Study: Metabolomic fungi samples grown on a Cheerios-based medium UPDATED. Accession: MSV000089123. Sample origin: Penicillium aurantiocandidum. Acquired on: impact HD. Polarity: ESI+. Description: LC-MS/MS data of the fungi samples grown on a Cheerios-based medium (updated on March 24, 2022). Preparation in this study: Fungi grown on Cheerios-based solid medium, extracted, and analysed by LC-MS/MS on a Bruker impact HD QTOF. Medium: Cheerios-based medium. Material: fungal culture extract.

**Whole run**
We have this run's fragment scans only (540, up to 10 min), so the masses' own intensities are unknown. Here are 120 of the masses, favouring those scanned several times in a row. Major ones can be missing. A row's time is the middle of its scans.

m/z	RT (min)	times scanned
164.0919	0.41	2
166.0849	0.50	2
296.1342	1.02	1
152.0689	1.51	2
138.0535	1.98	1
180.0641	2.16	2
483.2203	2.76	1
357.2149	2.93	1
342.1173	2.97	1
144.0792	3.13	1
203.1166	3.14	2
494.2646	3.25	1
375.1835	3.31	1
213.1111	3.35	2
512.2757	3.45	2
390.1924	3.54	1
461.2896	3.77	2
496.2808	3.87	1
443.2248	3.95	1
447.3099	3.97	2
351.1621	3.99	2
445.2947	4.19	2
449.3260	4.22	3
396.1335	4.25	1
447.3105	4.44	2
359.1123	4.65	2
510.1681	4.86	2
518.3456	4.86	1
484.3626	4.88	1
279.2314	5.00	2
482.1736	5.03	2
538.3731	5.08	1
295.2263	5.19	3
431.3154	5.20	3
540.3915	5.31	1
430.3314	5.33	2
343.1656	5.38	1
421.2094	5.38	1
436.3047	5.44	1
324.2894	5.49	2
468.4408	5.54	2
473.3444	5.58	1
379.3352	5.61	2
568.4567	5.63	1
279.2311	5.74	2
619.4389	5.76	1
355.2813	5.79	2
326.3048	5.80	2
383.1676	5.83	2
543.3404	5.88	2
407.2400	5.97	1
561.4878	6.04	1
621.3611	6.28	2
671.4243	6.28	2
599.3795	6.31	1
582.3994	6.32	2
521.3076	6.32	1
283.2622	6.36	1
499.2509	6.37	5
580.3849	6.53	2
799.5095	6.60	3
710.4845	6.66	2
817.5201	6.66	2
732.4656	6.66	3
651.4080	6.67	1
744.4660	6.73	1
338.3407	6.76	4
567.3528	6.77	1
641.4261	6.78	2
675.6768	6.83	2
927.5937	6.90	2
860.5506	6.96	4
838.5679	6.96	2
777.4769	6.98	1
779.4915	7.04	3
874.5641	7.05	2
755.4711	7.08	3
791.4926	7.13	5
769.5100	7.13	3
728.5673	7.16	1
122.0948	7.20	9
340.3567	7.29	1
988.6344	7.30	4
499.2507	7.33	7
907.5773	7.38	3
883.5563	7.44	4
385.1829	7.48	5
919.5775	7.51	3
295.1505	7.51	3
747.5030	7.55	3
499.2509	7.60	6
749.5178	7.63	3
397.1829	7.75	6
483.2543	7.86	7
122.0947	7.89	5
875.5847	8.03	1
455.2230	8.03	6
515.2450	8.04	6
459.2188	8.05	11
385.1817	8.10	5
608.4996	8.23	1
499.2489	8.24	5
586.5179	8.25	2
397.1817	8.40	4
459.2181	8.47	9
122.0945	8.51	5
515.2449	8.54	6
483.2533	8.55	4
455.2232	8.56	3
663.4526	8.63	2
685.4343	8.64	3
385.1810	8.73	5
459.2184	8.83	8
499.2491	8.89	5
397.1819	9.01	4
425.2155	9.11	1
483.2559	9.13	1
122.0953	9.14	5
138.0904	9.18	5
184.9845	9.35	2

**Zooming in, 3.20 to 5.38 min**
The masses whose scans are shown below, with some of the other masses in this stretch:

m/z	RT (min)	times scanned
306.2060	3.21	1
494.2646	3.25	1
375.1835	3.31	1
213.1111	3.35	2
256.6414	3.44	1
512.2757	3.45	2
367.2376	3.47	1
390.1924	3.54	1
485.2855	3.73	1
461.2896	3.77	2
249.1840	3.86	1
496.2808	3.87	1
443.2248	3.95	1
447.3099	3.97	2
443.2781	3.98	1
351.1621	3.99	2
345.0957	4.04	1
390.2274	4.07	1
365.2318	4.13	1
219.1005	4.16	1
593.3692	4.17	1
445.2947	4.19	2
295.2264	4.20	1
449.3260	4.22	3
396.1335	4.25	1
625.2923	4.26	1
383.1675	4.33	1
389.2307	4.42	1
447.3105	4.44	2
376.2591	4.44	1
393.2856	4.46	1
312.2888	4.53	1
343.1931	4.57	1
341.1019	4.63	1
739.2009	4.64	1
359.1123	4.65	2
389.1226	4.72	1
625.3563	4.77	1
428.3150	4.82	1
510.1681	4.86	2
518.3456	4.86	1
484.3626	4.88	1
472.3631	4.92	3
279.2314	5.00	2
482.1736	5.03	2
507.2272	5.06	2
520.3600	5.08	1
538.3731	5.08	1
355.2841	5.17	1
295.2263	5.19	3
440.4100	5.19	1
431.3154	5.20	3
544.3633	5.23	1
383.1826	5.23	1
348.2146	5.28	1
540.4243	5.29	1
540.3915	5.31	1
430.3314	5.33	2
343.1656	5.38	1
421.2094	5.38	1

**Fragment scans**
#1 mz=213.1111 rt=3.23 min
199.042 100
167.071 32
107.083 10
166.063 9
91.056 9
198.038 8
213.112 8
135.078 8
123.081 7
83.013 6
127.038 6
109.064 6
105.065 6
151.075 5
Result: Tentative composition C11H17O4+. This scan alone may not settle the call. Some main peaks are unassigned, so the spectrum may be mixed.

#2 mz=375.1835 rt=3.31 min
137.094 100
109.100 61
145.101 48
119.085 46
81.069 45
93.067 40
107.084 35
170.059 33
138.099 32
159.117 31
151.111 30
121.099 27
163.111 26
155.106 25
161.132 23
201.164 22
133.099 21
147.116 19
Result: By mass alone: 163.111 C11H15O+, 161.132 C12H17+, 155.106 C9H15O2+, 151.111 C10H15O+, 145.101 C11H13+, 133.099 C10H13+, 121.099 C9H13+, 119.085 C9H11+, 109.100 C8H13+, 107.084 C8H11+, 81.069 C6H9+. Formula: undetermined. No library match.

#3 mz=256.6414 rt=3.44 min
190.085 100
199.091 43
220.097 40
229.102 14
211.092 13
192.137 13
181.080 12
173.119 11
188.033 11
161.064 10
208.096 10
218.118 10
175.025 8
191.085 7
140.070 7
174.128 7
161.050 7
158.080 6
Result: Formula: undetermined. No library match.

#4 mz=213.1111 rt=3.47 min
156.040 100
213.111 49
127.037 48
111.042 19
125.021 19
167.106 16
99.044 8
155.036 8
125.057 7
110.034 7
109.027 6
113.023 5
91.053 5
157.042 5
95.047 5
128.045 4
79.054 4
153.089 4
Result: Likely formula C11H16O4 ([M+H]+, ion C11H17O4+). Estimated probability 0.99.
Chance of each structure for C11H16O4 [M+H]+:
  CCCCC(O)c1cc(OC)cc(=O)o1 (0.43)
  not listed (0.57)
Annotated peaks:
  79.054 = C6H7+
  91.053 = C7H7+
  95.047 = C6H7O+
  99.044 = C5H7O2+
  109.027 = C6H5O2+
  113.023 = C5H5O3+
  127.037 = C6H7O3+ loss of C5H10O
  153.089 = C9H13O2+ loss of C2H4O2
  156.040 = C7H8O4+•
  167.106 = C10H15O2+ loss of CH2O2
  213.111 = precursor

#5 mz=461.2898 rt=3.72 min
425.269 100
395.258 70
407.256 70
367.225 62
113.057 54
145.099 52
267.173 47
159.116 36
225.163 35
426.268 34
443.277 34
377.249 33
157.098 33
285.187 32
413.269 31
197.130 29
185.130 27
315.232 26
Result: Tentative composition C27H41O6+.

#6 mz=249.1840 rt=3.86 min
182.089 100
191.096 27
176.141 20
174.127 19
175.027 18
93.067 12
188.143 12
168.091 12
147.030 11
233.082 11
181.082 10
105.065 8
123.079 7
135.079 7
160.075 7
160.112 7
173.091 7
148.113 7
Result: By mass alone: 174.127 C12H16N+, 135.079 C9H11O+. Formula: undetermined. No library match.

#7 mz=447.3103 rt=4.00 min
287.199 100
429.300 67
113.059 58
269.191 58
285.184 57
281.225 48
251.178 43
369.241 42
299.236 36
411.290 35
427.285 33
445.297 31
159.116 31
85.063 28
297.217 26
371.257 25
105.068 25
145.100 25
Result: Composition C27H43O5+; not identified further.

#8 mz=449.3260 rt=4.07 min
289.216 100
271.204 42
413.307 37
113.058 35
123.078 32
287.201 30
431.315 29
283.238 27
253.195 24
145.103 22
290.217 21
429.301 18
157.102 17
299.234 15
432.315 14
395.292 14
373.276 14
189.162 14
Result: Tentative composition C27H45O5+. This scan alone may not settle the call.

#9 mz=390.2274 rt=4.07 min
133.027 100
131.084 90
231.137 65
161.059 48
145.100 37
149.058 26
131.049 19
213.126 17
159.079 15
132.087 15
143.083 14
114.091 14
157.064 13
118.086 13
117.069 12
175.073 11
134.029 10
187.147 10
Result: Composition C22H32NO5+; not identified further. Estimated probability 1.00. Class: Naphthofurans.
Annotated peaks:
  114.091 = C6H12NO+
  117.069 = C9H9+
  118.086 = C5H12NO2+
  131.049 = C9H7O+
  131.084 = C10H11+
  133.027 = C8H5O2+
  143.083 = C11H11+
  145.100 = C11H13+
  149.058 = C9H9O2+
  157.064 = C11H9O+
  159.079 = C11H11O+
  161.059 = C10H9O2+
  175.073 = C11H11O2+
  187.147 = C14H19+
  213.126 = C15H17O+

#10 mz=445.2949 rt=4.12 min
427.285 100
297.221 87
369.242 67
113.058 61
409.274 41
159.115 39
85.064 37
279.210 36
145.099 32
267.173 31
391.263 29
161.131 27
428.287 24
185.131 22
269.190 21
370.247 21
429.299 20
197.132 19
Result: Composition C27H41O5+; not identified further.

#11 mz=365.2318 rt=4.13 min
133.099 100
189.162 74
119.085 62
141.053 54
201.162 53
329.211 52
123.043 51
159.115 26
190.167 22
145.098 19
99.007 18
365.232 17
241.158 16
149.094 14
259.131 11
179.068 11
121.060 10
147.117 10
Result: Likely formula C21H32O5 ([M+H]+, ion C21H33O5+). Estimated probability 0.95. Class: Naphthopyrans.
Chance of each structure for C21H32O5 [M+H]+:
  Talarolutin B, CC1CC(=O)C2=C(O1)OC1(C)CCC3C(C)(C)C(O)CC(O)C3(C)C1C2 (0.44)
  CC1CC(=O)C2=C(O1)OC1(C)C(O)CC3C(C)(C)C(O)CCC3(C)C1C2 (0.20)
  not listed (0.36)
Annotated peaks:
  99.007 = C4H3O3+
  119.085 = C9H11+
  133.099 = C10H13+
  141.053 = C7H9O3+
  159.115 = C12H15+
  179.068 = C10H11O3+
  189.162 = C14H21+
  201.162 = C15H21+
  365.232 = precursor

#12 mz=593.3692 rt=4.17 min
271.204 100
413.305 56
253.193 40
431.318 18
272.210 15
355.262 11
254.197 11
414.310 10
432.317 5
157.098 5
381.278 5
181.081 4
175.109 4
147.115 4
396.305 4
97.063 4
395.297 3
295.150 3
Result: Likely formula C33H52O9 ([M+H]+, ion C33H53O9+). Estimated probability 0.91. Class: Steroids and steroid derivatives.
Annotated peaks:
  253.193 = C19H25+
  271.204 = C19H27O+
  381.278 = C19H41O7+

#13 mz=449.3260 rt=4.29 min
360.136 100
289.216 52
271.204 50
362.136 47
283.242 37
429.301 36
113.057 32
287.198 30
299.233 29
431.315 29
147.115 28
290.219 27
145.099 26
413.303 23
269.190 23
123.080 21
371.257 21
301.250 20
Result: Likely formula C27H44O5 ([M+H]+, ion C27H45O5+).

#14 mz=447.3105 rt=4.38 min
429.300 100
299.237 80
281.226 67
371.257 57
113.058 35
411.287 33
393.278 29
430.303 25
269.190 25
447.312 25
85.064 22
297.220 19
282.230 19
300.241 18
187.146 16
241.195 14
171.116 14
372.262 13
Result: Likely formula C27H42O5 ([M+H]+, ion C27H43O5+).

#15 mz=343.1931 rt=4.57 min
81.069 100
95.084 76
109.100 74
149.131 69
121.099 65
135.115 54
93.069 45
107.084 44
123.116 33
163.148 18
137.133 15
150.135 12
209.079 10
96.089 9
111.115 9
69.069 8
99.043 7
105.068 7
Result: Tentative composition C18H31O4S+. Estimated probability 0.63.
Annotated peaks:
  69.069 = C5H9+
  81.069 = C6H9+
  93.069 = C7H9+
  95.084 = C7H11+
  99.043 = C5H7O2+
  105.068 = C8H9+
  107.084 = C8H11+
  109.100 = C8H13+
  111.115 = C8H15+
  123.116 = C9H15+
  135.115 = C10H15+
  149.131 = C11H17+

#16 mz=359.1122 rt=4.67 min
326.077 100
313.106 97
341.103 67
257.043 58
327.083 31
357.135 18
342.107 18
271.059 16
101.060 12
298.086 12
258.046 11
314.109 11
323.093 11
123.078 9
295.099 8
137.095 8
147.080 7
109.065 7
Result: Tentative composition C19H19O7+. This scan alone may not settle the call.

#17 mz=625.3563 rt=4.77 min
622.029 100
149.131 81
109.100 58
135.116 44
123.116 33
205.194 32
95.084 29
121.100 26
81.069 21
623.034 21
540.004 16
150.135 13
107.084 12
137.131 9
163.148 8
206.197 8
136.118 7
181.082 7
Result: Tentative composition C33H53O11+. Estimated probability 0.56.
Annotated peaks:
  81.069 = C6H9+
  95.084 = C7H11+
  107.084 = C8H11+
  109.100 = C8H13+
  121.100 = C9H13+
  123.116 = C9H15+
  135.116 = C10H15+
  137.131 = C10H17+
  149.131 = C11H17+
  205.194 = C15H25+

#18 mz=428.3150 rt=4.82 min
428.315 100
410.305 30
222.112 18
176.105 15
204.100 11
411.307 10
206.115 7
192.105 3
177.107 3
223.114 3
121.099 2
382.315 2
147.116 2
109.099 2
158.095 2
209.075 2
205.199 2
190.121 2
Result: By mass alone: 158.095 C11H12N+. Formula: undetermined. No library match.

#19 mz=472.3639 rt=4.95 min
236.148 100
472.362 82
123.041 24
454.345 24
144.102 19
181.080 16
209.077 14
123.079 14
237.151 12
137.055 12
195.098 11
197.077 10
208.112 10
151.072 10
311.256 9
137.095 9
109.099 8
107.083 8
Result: [M+H]+ of LDGTS 16:1, C26H49NO6 (rule-based lipid annotation). Double-bond position and branching are not determined.
Annotated peaks:
  109.099 = C8H13+
  137.095 = C9H13O+
  236.148 = C10H22NO5+
  311.256 = C19H35O3+
  472.362 = precursor

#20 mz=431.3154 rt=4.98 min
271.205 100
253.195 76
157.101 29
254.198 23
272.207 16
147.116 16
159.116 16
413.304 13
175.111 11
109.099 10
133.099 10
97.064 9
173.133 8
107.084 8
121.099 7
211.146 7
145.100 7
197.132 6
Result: Composition C27H43O4+; not identified further. This scan alone may not settle the call.

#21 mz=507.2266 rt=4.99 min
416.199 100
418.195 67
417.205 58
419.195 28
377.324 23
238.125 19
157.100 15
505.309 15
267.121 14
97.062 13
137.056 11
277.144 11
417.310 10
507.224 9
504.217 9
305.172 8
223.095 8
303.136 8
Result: [M+H]+ of C32H30N2O4; a weak lead is Asperphenamate, O=C(NC(COC(=O)C(Cc1ccccc1)NC(=O)c1ccccc1)Cc1ccccc1)c1ccccc1 or something close to it. Estimated probability 0.59.
Chance of each structure for C32H30N2O4 [M+H]+:
  Asperphenamate, O=C(NC(COC(=O)C(Cc1ccccc1)NC(=O)c1ccccc1)Cc1ccccc1)c1ccccc1 (0.47)
  not listed (0.53)
Annotated peaks:
  157.100 = C12H13+
  223.095 = C12H15O4+
  277.144 = C19H19NO+•
  303.136 = C21H19O2+
  416.199 = C30H26NO+ loss of C2H5NO3
  417.205 = C30H27NO+•
  418.195 = C26H28NO4+ loss of C6H3N
  419.195 = C30H27O2+ loss of C2H4N2O2
  507.224 = precursor

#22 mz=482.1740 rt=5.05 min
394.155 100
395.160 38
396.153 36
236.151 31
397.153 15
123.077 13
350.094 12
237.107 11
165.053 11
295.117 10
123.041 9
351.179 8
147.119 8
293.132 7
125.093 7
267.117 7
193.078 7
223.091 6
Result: Formula candidates: C25H28N3O5S+ 0.16. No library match.

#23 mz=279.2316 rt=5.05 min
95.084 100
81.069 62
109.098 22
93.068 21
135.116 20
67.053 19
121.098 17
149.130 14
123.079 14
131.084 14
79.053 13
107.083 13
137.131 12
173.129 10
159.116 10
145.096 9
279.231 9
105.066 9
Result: Composition C18H31O2+; not identified further. Estimated probability 1.00. Class: Fatty Acyls.
Annotated peaks:
  67.053 = C5H7+
  79.053 = C6H7+
  81.069 = C6H9+
  95.084 = C7H11+
  131.084 = C10H11+
  135.116 = C10H15+
  137.131 = C10H17+
  149.130 = C11H17+
  279.231 = precursor

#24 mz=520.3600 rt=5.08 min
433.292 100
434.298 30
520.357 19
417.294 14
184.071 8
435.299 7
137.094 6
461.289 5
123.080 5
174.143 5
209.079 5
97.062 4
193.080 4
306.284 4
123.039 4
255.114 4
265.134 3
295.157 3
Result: Tentative composition C28H51NNaO6+. Another ion of the same compound would help confirm this. Estimated probability 0.75.
Annotated peaks:
  97.062 = C4H10NaO+
  433.292 = C26H41O5+
  520.357 = precursor

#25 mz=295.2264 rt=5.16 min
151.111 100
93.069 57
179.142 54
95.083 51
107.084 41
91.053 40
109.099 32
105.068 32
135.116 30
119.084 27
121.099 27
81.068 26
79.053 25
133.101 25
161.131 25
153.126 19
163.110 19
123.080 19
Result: Likely formula C18H30O3 ([M+H]+, ion C18H31O3+). Estimated probability 0.81.
Annotated peaks:
  79.053 = C6H7+
  91.053 = C7H7+
  93.069 = C7H9+
  105.068 = C8H9+
  107.084 = C8H11+
  109.099 = C8H13+
  119.084 = C9H11+
  121.099 = C9H13+
  135.116 = C10H15+
  151.111 = C10H15O+
  153.126 = C10H17O+
  161.131 = C12H17+
  163.110 = C11H15O+

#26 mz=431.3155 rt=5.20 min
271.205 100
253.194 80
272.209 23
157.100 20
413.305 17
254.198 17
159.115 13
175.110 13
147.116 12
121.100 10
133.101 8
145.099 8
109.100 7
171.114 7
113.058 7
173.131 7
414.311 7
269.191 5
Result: Likely formula C27H42O4 ([M+H]+, ion C27H43O4+).

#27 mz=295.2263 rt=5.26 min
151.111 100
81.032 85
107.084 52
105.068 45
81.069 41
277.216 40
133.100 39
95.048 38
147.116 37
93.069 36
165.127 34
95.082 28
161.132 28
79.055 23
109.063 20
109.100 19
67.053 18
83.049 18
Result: Probably FA 18:3;O, C18H30O3, as [M+H]+. Estimated probability 0.70.
Annotated peaks:
  67.053 = C5H7+
  81.032 = C5H5O+
  81.069 = C6H9+
  83.049 = C5H7O+
  93.069 = C7H9+
  95.048 = C6H7O+
  105.068 = C8H9+
  107.084 = C8H11+
  109.063 = C7H9O+
  109.100 = C8H13+
  133.100 = C10H13+
  147.116 = C11H15+
  151.111 = C10H15O+
  161.132 = C12H17+

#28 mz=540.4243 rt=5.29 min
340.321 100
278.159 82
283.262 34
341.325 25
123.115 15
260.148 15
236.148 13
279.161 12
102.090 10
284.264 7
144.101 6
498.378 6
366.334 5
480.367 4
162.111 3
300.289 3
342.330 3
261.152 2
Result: Level 3: LDGTS 21:2 | C31H57NO6 | [M+H]+. Double-bond position and branching are not determined.
Annotated peaks:
  102.090 = C5H12NO+
  123.115 = C9H15+
  144.101 = C7H14NO2+
  236.148 = C10H22NO5+
  260.148 = C12H22NO5+
  366.334 = C23H44NO2+

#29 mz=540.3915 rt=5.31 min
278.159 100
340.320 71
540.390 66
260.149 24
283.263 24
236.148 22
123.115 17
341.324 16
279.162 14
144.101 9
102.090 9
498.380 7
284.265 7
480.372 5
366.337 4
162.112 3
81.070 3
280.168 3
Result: By mass alone: 144.101 C7H14NO2+, 123.115 C9H15+. Formula: undetermined. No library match.

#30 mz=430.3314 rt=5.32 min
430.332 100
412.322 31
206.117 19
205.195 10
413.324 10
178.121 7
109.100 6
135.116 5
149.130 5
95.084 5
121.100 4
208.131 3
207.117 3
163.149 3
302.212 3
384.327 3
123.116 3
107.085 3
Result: By mass alone: 149.130 C11H17+, 135.116 C10H15+, 123.116 C9H15+, 121.100 C9H13+, 109.100 C8H13+, 107.085 C8H11+, 95.084 C7H11+. Formula: undetermined. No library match.

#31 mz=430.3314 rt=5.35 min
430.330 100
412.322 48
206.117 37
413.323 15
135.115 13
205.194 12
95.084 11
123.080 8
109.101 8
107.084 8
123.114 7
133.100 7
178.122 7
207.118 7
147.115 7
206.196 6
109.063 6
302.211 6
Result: By mass alone: 147.115 C11H15+, 135.115 C10H15+, 133.100 C10H13+, 109.101 C8H13+, 107.084 C8H11+, 95.084 C7H11+. Formula: undetermined. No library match.

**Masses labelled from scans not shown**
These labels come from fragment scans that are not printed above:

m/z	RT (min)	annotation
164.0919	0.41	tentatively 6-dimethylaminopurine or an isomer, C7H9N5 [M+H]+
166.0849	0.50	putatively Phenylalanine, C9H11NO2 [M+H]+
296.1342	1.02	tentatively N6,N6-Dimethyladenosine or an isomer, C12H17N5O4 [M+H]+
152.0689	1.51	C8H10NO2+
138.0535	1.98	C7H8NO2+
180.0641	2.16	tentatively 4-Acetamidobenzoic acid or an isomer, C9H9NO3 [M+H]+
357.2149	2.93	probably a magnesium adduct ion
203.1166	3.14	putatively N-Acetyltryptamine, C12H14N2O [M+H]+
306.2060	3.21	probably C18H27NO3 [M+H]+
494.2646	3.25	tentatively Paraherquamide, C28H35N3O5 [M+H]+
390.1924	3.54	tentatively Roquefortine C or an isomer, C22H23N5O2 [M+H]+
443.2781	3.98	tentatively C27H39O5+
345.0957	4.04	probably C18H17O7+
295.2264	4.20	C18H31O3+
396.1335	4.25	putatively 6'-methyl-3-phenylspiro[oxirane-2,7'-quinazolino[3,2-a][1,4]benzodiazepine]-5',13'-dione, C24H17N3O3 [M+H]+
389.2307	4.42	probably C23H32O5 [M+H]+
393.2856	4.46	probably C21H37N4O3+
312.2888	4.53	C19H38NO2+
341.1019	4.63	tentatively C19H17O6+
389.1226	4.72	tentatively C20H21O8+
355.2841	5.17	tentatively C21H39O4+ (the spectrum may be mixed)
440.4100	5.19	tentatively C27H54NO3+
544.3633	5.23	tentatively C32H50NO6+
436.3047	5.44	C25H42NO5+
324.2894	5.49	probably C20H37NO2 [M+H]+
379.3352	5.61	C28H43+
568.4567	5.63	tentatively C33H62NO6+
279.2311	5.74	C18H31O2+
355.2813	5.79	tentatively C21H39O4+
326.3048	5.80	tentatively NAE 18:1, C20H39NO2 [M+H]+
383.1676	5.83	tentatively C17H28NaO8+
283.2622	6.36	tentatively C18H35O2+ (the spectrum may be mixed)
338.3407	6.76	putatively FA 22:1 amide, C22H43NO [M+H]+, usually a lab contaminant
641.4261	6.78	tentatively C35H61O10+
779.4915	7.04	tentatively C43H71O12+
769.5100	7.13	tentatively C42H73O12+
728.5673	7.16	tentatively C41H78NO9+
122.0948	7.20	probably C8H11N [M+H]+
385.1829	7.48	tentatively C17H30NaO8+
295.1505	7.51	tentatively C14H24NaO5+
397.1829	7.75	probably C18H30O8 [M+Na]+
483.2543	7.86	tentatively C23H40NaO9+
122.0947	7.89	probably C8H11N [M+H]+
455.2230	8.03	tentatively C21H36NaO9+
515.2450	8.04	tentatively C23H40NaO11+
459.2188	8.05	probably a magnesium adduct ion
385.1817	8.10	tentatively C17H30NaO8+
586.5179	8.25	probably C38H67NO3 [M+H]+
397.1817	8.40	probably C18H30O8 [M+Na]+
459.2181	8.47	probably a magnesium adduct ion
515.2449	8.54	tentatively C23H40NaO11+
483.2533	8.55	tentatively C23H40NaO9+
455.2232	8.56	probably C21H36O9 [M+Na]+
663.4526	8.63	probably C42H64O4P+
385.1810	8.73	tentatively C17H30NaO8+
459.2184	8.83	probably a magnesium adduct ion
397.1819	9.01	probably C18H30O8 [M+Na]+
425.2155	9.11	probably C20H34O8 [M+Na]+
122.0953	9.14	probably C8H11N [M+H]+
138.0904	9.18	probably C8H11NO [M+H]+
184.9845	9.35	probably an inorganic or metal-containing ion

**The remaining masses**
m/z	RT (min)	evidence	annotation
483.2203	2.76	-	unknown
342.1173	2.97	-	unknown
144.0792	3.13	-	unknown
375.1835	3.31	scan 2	unknown
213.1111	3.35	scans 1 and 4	probably C11H16O4 [M+H]+
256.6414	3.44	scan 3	unknown
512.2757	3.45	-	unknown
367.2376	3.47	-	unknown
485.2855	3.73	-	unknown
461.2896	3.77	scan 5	tentatively C27H41O6+
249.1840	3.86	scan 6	unknown
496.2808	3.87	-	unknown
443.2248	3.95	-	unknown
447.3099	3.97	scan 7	probably C27H43O5+
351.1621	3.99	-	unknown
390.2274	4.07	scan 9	C22H32NO5+
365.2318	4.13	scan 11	probably C21H32O5 [M+H]+
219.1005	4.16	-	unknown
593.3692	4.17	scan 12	probably C33H52O9 [M+H]+
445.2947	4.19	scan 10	probably C27H41O5+
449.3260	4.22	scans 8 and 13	probably C27H44O5 [M+H]+
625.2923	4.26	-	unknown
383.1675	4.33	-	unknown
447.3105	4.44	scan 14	probably C27H42O5 [M+H]+
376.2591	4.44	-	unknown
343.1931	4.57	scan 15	tentatively C18H31O4S+
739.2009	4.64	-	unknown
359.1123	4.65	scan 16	tentatively C19H19O7+
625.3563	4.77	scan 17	tentatively C33H53O11+
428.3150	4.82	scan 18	unknown
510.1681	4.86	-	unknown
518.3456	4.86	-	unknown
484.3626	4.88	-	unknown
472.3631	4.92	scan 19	LDGTS 16:1, C26H49NO6 [M+H]+
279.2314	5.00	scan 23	C18H31O2+
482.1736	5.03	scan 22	unknown
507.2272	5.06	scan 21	tentatively Asperphenamate or an isomer, C32H30N2O4 [M+H]+
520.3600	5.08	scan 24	tentatively C28H51NNaO6+
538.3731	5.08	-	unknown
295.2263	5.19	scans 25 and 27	likely FA 18:3;O, C18H30O3 [M+H]+
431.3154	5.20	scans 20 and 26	probably C27H42O4 [M+H]+
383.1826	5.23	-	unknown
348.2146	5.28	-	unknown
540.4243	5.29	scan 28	LDGTS 21:2, C31H57NO6 [M+H]+
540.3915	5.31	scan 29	unknown
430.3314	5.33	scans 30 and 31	unknown
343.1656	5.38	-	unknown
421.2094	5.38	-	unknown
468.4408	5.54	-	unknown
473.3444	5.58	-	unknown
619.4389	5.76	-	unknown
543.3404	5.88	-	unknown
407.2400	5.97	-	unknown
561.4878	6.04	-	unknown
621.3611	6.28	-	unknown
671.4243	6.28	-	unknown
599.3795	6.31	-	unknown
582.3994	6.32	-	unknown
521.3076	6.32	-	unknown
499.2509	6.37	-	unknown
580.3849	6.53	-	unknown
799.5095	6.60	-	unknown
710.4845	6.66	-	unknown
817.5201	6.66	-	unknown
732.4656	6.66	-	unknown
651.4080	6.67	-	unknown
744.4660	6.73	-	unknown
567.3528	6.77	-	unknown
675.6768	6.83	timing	probably [2M+H]+ of the molecule that gives 338.3407 (putatively FA 22:1 amide), usually a lab contaminant
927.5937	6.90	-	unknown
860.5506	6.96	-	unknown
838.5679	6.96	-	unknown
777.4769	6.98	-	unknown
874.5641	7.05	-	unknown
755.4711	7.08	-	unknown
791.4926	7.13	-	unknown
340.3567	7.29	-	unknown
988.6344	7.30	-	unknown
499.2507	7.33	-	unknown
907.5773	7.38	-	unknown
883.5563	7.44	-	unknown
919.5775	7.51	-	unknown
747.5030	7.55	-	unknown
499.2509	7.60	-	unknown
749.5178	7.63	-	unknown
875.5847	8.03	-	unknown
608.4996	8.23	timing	probably [M+Na]+ of the molecule that gives 586.5179 (C38H67NO3)
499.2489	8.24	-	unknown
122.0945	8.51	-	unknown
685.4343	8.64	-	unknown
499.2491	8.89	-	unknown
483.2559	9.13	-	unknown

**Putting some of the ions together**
- At 6.76 min, 2 masses probably come from one molecule, putatively FA 22:1 amide (C22H43NO), usually a lab contaminant: 338.3407 [M+H]+ and 675.6768 [2M+H]+.
- At 8.25 min, 2 masses probably come from one molecule, C38H67NO3: 586.5179 [M+H]+ and 608.4996 [M+Na]+.